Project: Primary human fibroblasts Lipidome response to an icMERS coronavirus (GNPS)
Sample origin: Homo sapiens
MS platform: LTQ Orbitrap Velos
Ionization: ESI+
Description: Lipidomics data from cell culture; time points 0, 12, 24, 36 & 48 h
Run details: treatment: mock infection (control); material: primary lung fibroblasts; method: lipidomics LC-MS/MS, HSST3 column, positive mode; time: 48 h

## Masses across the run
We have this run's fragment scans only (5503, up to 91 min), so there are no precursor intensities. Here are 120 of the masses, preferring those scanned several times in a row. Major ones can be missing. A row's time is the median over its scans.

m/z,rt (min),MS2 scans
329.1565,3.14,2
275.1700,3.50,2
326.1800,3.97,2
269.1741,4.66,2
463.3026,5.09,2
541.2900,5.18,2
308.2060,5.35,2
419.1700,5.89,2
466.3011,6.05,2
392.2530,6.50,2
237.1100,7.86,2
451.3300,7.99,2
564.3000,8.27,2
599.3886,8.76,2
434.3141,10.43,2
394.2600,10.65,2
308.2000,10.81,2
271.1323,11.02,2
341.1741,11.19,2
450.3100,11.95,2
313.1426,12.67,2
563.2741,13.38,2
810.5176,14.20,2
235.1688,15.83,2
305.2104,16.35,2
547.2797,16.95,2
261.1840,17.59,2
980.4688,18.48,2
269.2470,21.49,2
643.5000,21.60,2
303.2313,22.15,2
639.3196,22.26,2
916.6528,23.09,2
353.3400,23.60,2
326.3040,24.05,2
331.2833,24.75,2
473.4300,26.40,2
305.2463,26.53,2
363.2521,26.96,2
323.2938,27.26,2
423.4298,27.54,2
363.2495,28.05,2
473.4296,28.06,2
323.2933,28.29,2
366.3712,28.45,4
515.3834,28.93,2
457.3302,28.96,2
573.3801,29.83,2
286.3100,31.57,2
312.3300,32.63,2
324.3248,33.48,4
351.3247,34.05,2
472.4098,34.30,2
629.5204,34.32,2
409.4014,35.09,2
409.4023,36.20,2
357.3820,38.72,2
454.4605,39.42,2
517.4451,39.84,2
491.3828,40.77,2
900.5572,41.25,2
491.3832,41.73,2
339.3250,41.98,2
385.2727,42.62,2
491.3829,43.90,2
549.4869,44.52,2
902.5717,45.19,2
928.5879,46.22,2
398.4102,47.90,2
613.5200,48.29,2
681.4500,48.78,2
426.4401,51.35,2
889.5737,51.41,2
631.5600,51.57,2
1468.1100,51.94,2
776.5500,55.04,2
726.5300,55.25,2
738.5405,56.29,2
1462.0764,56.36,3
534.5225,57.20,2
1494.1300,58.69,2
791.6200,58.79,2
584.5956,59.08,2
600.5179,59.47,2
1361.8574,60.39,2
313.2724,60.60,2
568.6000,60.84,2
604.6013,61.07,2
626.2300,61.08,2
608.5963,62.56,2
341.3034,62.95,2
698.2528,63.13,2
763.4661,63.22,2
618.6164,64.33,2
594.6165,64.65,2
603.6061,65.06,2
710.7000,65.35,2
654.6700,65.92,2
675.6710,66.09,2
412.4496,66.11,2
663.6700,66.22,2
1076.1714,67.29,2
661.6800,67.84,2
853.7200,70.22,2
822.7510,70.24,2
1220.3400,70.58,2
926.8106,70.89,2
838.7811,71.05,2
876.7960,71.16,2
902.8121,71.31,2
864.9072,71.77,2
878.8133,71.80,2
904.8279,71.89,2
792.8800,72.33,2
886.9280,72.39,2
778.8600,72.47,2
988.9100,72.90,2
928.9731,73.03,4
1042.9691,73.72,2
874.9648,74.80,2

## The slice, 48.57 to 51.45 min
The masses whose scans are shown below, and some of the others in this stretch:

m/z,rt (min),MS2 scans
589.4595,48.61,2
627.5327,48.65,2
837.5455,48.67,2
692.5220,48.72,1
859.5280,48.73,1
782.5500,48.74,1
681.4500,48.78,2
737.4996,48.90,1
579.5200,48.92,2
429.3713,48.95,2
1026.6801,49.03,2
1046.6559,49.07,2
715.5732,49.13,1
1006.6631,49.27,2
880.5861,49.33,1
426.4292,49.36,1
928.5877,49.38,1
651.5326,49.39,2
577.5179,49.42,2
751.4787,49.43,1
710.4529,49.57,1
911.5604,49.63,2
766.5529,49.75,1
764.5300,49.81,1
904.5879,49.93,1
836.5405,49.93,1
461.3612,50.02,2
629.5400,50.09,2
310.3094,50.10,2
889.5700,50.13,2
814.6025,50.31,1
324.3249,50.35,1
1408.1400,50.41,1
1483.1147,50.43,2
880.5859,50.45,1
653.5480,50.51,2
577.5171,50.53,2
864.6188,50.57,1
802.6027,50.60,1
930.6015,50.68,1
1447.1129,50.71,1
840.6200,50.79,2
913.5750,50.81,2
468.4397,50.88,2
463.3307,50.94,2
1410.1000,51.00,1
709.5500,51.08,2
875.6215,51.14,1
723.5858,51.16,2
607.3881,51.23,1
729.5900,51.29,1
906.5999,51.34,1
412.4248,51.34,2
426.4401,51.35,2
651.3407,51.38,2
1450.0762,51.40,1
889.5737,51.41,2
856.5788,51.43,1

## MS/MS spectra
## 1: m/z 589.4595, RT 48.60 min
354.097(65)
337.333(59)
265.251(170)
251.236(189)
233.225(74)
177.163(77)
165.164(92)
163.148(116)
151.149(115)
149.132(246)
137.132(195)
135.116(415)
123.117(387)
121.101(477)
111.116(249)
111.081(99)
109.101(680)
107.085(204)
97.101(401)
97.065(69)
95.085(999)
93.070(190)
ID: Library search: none. Tentative formulas, best first: C40H61O3+, score 0.60. If C40H61O3+: peaks explained: 265.251 C18H33O+, 251.236 C17H31O+, 233.225 C17H29+, 177.163 C13H21+, 165.164 C12H21+, 163.148 C12H19+, 149.132 C11H17+, 137.132 C10H17+, 135.116 C10H15+, 123.117 C9H15+, 121.101 C9H13+, 111.116 C8H15+, 111.081 C7H11O+, 109.101 C8H13+, 107.085 C8H11+, 97.101 C7H13+, 97.065 C6H9O+, 95.085 C7H11+, 93.070 C7H9+.

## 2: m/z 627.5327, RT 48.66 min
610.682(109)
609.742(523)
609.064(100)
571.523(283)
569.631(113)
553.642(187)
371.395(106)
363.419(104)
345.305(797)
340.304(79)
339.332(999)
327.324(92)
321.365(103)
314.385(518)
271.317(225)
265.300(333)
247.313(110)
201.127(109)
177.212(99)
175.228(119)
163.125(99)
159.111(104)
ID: Ion formula probably C41H71O4+. Some main peaks are unassigned, so the spectrum may be mixed.

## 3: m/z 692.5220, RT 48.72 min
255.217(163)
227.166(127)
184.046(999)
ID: Ion formula probably C37H75NO8P+. This scan alone may not settle the call.

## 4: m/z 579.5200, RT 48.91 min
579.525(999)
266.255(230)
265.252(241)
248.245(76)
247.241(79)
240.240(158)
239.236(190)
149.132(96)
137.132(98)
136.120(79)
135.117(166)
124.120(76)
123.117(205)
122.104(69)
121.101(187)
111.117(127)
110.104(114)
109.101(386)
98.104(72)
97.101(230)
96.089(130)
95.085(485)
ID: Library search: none. No confident formula. By mass alone: 149.132 C11H17+, 137.132 C10H17+, 135.117 C10H15+, 123.117 C9H15+, 121.101 C9H13+, 111.117 C8H15+, 109.101 C8H13+, 97.101 C7H13+, 95.085 C7H11+.

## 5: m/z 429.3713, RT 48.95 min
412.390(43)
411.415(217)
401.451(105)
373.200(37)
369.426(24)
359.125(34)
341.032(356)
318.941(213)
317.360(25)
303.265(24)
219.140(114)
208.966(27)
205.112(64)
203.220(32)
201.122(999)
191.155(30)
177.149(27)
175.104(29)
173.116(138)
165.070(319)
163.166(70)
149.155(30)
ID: Ion formula probably C29H49O2+. This scan alone may not settle the call. Some main peaks are unassigned, so the spectrum may be mixed.

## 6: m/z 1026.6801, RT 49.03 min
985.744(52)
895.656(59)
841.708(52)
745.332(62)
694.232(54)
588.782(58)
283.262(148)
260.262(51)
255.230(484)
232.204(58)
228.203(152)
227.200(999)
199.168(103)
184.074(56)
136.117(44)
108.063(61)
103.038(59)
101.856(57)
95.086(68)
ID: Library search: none. No confident formula. By mass alone: 103.038 C4H7O3+, 95.086 C7H11+.

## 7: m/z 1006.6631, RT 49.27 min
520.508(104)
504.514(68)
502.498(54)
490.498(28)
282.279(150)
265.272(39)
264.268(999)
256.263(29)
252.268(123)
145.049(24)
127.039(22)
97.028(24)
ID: Ion C52H96NO17+, likely [M+H-H2O]+ of C52H97NO18; structure open. Class: Sphingolipids.
Assigned peaks: 504.514 C34H66NO+ | 502.498 C34H64NO+ | 282.279 C18H36NO+ | 264.268 C18H34N+ | 252.268 C17H34N+
Possible structures for C52H97NO18 [M+H-H2O]+ (probability): CCCCCCCCCCCCCC=CC(O)C(COC1OC(CO)C(OC2OC(CO)C(OC3OC(CO)C(O)C(O)C3O)C(O)C2O)C(O)C1O)NC(=O)CCCCCCCCCCCCCCC (24%) | iGb3Cer d18:1/16:0, CCCCCCCCCCCCCC=CC(O)C(COC1OC(CO)C(OC2OC(CO)C(O)C(OC3OC(CO)C(O)C(O)C3O)C2O)C(O)C1O)NC(=O)CCCCCCCCCCCCCCC (6%) | CCCCCCCCCCCCCC=CC(O)C(COC1OC(COC2OC(COC3OC(CO)C(O)C(O)C3O)C(O)C(O)C2O)C(O)C(O)C1O)NC(=O)CCCCCCCCCCCCCCC (4%) | other (66%)

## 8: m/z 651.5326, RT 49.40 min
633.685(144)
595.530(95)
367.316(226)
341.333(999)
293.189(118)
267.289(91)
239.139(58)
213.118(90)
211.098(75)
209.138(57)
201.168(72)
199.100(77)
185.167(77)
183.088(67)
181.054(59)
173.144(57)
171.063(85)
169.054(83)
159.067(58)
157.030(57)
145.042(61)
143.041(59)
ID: Ion formula C43H71O4+; adduct and structure open. This scan alone may not settle the call. Some main peaks are unassigned, so the spectrum may be mixed.

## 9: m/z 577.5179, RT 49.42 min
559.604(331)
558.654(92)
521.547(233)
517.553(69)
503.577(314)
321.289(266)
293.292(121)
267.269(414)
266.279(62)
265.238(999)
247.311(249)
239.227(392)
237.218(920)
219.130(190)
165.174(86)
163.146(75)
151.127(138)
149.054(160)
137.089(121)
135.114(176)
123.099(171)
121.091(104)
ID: Ion formula probably C37H69O4+.

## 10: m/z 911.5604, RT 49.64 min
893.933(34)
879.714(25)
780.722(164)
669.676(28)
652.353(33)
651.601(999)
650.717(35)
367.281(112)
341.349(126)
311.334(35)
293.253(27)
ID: Ion C49H84O13P+, likely [M+H]+ of C49H83O13P; structure open. Class: Glycerophospholipids. This scan alone may not settle the call.

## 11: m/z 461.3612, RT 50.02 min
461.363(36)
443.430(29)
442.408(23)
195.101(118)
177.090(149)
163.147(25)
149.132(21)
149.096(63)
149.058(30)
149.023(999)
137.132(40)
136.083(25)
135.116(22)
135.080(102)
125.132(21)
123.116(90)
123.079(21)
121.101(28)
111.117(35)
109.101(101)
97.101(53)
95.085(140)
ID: Ion formula probably C29H49O4+.
Assigned peaks: 461.363 C29H49O4+ (precursor) | 195.101 C11H15O3+ | 177.090 C11H13O2+ | 149.096 C10H13O+ | 149.023 C8H5O3+ | 137.132 C10H17+ | 135.080 C9H11O+ | 123.116 C9H15+ | 109.101 C8H13+ | 97.101 C7H13+ | 95.085 C7H11+

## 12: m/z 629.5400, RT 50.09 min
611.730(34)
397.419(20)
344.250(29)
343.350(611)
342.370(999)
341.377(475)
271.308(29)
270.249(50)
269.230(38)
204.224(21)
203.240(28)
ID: Ion formula probably C41H71O4+. What was isolated is the M+2 isotope of that ion.

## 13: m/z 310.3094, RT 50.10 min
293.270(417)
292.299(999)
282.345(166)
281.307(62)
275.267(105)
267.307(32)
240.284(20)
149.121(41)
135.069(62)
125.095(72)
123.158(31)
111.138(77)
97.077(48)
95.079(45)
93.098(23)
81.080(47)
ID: Ion formula probably C20H40NO+.
Assigned peaks: 292.299 C20H38N+ loss of H2O

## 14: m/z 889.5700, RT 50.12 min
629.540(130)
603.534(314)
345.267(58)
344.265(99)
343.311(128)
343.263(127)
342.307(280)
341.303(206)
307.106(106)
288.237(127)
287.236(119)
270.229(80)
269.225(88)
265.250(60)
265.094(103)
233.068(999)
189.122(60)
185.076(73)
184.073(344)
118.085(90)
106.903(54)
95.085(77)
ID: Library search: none. No confident formula. By mass alone: 118.085 C5H12NO2+, 95.085 C7H11+.

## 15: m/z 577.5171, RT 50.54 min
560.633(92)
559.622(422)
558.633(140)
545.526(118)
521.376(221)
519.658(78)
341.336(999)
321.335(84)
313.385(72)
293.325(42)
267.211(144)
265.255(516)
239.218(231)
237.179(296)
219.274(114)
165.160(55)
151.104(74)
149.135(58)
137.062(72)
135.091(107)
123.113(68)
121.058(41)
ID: Ion formula C37H69O4+; adduct and structure open. This scan alone may not settle the call. Some main peaks are unassigned, so the spectrum may be mixed.

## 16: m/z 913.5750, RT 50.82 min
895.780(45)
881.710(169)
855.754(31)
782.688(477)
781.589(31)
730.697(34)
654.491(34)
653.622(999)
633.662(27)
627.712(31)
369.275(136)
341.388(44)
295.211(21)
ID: Ion C49H86O13P+, likely [M+H]+ of C49H85O13P; structure open. Class: Glycerophospholipids. This scan alone may not settle the call.
Assigned peaks: 653.622 C45H81O2+ | 369.275 C18H42O5P+

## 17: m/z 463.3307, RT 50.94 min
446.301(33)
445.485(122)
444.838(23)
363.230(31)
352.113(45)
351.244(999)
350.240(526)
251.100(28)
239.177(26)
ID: [M+H]+ of C30H42N2O2; a weak lead is 1,4-bis(octylamino)anthracene-9,10-dione, CCCCCCCCNc1ccc(NCCCCCCCC)c2c1C(=O)c1ccccc1C2=O or something close to it. Class: Anthracenes. This scan alone may not settle the call.
Assigned peaks: 351.244 C23H31N2O+
Possible structures for C30H42N2O2 [M+H]+ (probability): 1,4-bis(octylamino)anthracene-9,10-dione, CCCCCCCCNc1ccc(NCCCCCCCC)c2c1C(=O)c1ccccc1C2=O (23%) | 1,4-bis(2-ethylhexylamino)anthracene-9,10-dione, CCCCC(CC)CNc1ccc(NCC(CC)CCCC)c2c1C(=O)c1ccccc1C2=O (23%) | other (54%)

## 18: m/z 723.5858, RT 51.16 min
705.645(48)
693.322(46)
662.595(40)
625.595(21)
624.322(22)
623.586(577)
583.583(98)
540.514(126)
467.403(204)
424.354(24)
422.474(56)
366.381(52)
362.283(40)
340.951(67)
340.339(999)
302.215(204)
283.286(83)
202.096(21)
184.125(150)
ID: Ion formula probably C42H79N2O7+. This scan alone may not settle the call. Some main peaks are unassigned, so the spectrum may be mixed.

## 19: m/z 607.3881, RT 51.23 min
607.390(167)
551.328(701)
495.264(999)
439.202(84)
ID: Ion formula probably C38H56O4P+.
Assigned peaks: 607.390 C38H56O4P+ (precursor) | 551.328 C34H48O4P+ loss of C4H8 | 495.264 C30H40O4P+ | 439.202 C26H32O4P+
Possible structures for C38H55O4P [M+H]+ (probability): CC(C)(C)c1ccc(OP(=O)(Oc2ccc(C(C)(C)C)cc2C(C)(C)C)Oc2ccc(C(C)(C)C)cc2C(C)(C)C)cc1 (in silico) (14%) | other (86%)

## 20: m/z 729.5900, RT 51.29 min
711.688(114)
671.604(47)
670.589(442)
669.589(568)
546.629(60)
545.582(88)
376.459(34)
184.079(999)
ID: Ion formula probably C41H82N2O6P+. This scan alone may not settle the call. Some main peaks are unassigned, so the spectrum may be mixed.

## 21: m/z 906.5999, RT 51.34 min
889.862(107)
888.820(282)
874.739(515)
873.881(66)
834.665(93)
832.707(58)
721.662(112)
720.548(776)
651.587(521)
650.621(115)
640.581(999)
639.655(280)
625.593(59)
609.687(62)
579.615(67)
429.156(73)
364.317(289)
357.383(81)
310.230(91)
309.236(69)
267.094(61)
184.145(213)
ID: Ion formula probably C47H89NO13P+. This ion alone may not settle the call.
Assigned peaks: 720.548 C43H77O6P+• | 650.621 C45H80NO+ | 625.593 C43H77O2+

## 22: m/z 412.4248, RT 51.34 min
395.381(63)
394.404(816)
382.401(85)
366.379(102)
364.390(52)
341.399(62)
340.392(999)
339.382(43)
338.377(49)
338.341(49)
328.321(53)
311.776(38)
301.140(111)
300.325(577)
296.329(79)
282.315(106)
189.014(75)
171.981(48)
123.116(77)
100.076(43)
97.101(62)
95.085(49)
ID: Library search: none. No confident formula. By mass alone: 123.116 C9H15+, 97.101 C7H13+.

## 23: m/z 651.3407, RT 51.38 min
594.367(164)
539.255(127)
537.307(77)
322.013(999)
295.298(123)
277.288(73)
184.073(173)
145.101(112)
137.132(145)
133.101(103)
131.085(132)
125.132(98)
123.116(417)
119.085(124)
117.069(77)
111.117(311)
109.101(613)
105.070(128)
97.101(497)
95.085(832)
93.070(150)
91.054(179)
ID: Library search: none. No confident formula. By mass alone: 145.101 C11H13+, 137.132 C10H17+, 133.101 C10H13+, 131.085 C10H11+, 125.132 C9H17+, 123.116 C9H15+, 119.085 C9H11+, 117.069 C9H9+, 111.117 C8H15+, 109.101 C8H13+, 105.070 C8H9+, 97.101 C7H13+, 95.085 C7H11+, 93.070 C7H9+, 91.054 C7H7+. Commonly read as 91.054 (benzyl or tropylium), though other structures fit.

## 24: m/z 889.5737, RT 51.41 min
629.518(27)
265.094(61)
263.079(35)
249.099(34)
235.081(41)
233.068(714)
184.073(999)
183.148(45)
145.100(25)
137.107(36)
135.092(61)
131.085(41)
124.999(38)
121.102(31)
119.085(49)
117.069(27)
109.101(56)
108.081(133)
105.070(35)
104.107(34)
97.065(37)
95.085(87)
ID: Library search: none. No confident formula. By mass alone: 135.092 C8H11N2+, 109.101 C8H13+, 108.081 C7H10N+, 95.085 C7H11+.

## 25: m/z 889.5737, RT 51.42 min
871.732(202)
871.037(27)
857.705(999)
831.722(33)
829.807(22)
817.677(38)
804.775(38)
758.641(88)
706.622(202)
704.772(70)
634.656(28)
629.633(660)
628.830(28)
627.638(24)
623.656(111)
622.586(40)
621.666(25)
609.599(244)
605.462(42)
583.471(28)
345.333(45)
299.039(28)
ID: Ion formula probably C47H86O13P+. This scan alone may not settle the call. Some main peaks are unassigned, so the spectrum may be mixed.

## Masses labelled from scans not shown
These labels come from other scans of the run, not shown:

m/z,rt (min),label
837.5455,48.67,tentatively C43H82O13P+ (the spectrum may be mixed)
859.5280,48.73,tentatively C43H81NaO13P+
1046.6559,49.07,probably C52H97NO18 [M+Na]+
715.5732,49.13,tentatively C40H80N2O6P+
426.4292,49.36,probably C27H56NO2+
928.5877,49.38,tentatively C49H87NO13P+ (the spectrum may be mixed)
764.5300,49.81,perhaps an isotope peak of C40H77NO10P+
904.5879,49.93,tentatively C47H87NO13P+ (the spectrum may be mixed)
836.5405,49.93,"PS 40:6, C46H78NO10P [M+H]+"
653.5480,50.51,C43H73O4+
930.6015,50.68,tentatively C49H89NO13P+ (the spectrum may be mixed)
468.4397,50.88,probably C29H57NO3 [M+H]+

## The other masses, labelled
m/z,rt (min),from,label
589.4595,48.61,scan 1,unassigned
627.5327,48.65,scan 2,tentatively C41H71O4+ (the spectrum may be mixed)
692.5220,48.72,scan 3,tentatively C37H75NO8P+
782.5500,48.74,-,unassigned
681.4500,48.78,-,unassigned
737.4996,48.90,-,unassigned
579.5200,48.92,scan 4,unassigned
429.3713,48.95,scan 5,tentatively C29H49O2+ (the spectrum may be mixed)
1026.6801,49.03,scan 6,unassigned
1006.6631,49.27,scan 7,probably C52H97NO18 [M+H-H2O]+
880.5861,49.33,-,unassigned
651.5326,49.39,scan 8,probably C43H71O4+ (the spectrum may be mixed)
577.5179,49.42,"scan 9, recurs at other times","tentatively C37H69O4+ (perhaps background, or a peak's tail)"
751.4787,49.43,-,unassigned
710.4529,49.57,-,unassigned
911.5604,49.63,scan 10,probably C49H83O13P [M+H]+
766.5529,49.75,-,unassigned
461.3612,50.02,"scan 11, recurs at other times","tentatively C29H49O4+ (perhaps background, or a peak's tail)"
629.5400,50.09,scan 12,perhaps an isotope peak of C41H71O4+
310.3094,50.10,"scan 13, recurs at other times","tentatively C20H40NO+ (perhaps background, or a peak's tail)"
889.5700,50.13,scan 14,unassigned
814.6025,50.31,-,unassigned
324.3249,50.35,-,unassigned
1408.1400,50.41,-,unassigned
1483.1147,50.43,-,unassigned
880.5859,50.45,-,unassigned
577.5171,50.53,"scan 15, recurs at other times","probably C37H69O4+ (the spectrum may be mixed) (perhaps background, or a peak's tail)"
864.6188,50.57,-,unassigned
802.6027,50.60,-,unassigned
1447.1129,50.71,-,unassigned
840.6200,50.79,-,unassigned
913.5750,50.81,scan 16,probably C49H85O13P [M+H]+
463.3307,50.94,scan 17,"tentatively 1,4-bis(octylamino)anthracene-9,10-dione or an isomer, C30H42N2O2 [M+H]+, usually a lab contaminant"
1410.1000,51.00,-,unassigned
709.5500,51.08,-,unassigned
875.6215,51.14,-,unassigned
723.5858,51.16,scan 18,tentatively C42H79N2O7+ (the spectrum may be mixed)
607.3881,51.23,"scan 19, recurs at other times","tentatively C38H56O4P+ (perhaps background, or a peak's tail)"
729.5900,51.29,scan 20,tentatively C41H82N2O6P+ (the spectrum may be mixed)
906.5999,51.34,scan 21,tentatively C47H89NO13P+
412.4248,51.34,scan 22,unassigned
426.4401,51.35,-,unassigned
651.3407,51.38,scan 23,unassigned
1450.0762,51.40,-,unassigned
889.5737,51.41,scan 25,tentatively C47H86O13P+ (the spectrum may be mixed)
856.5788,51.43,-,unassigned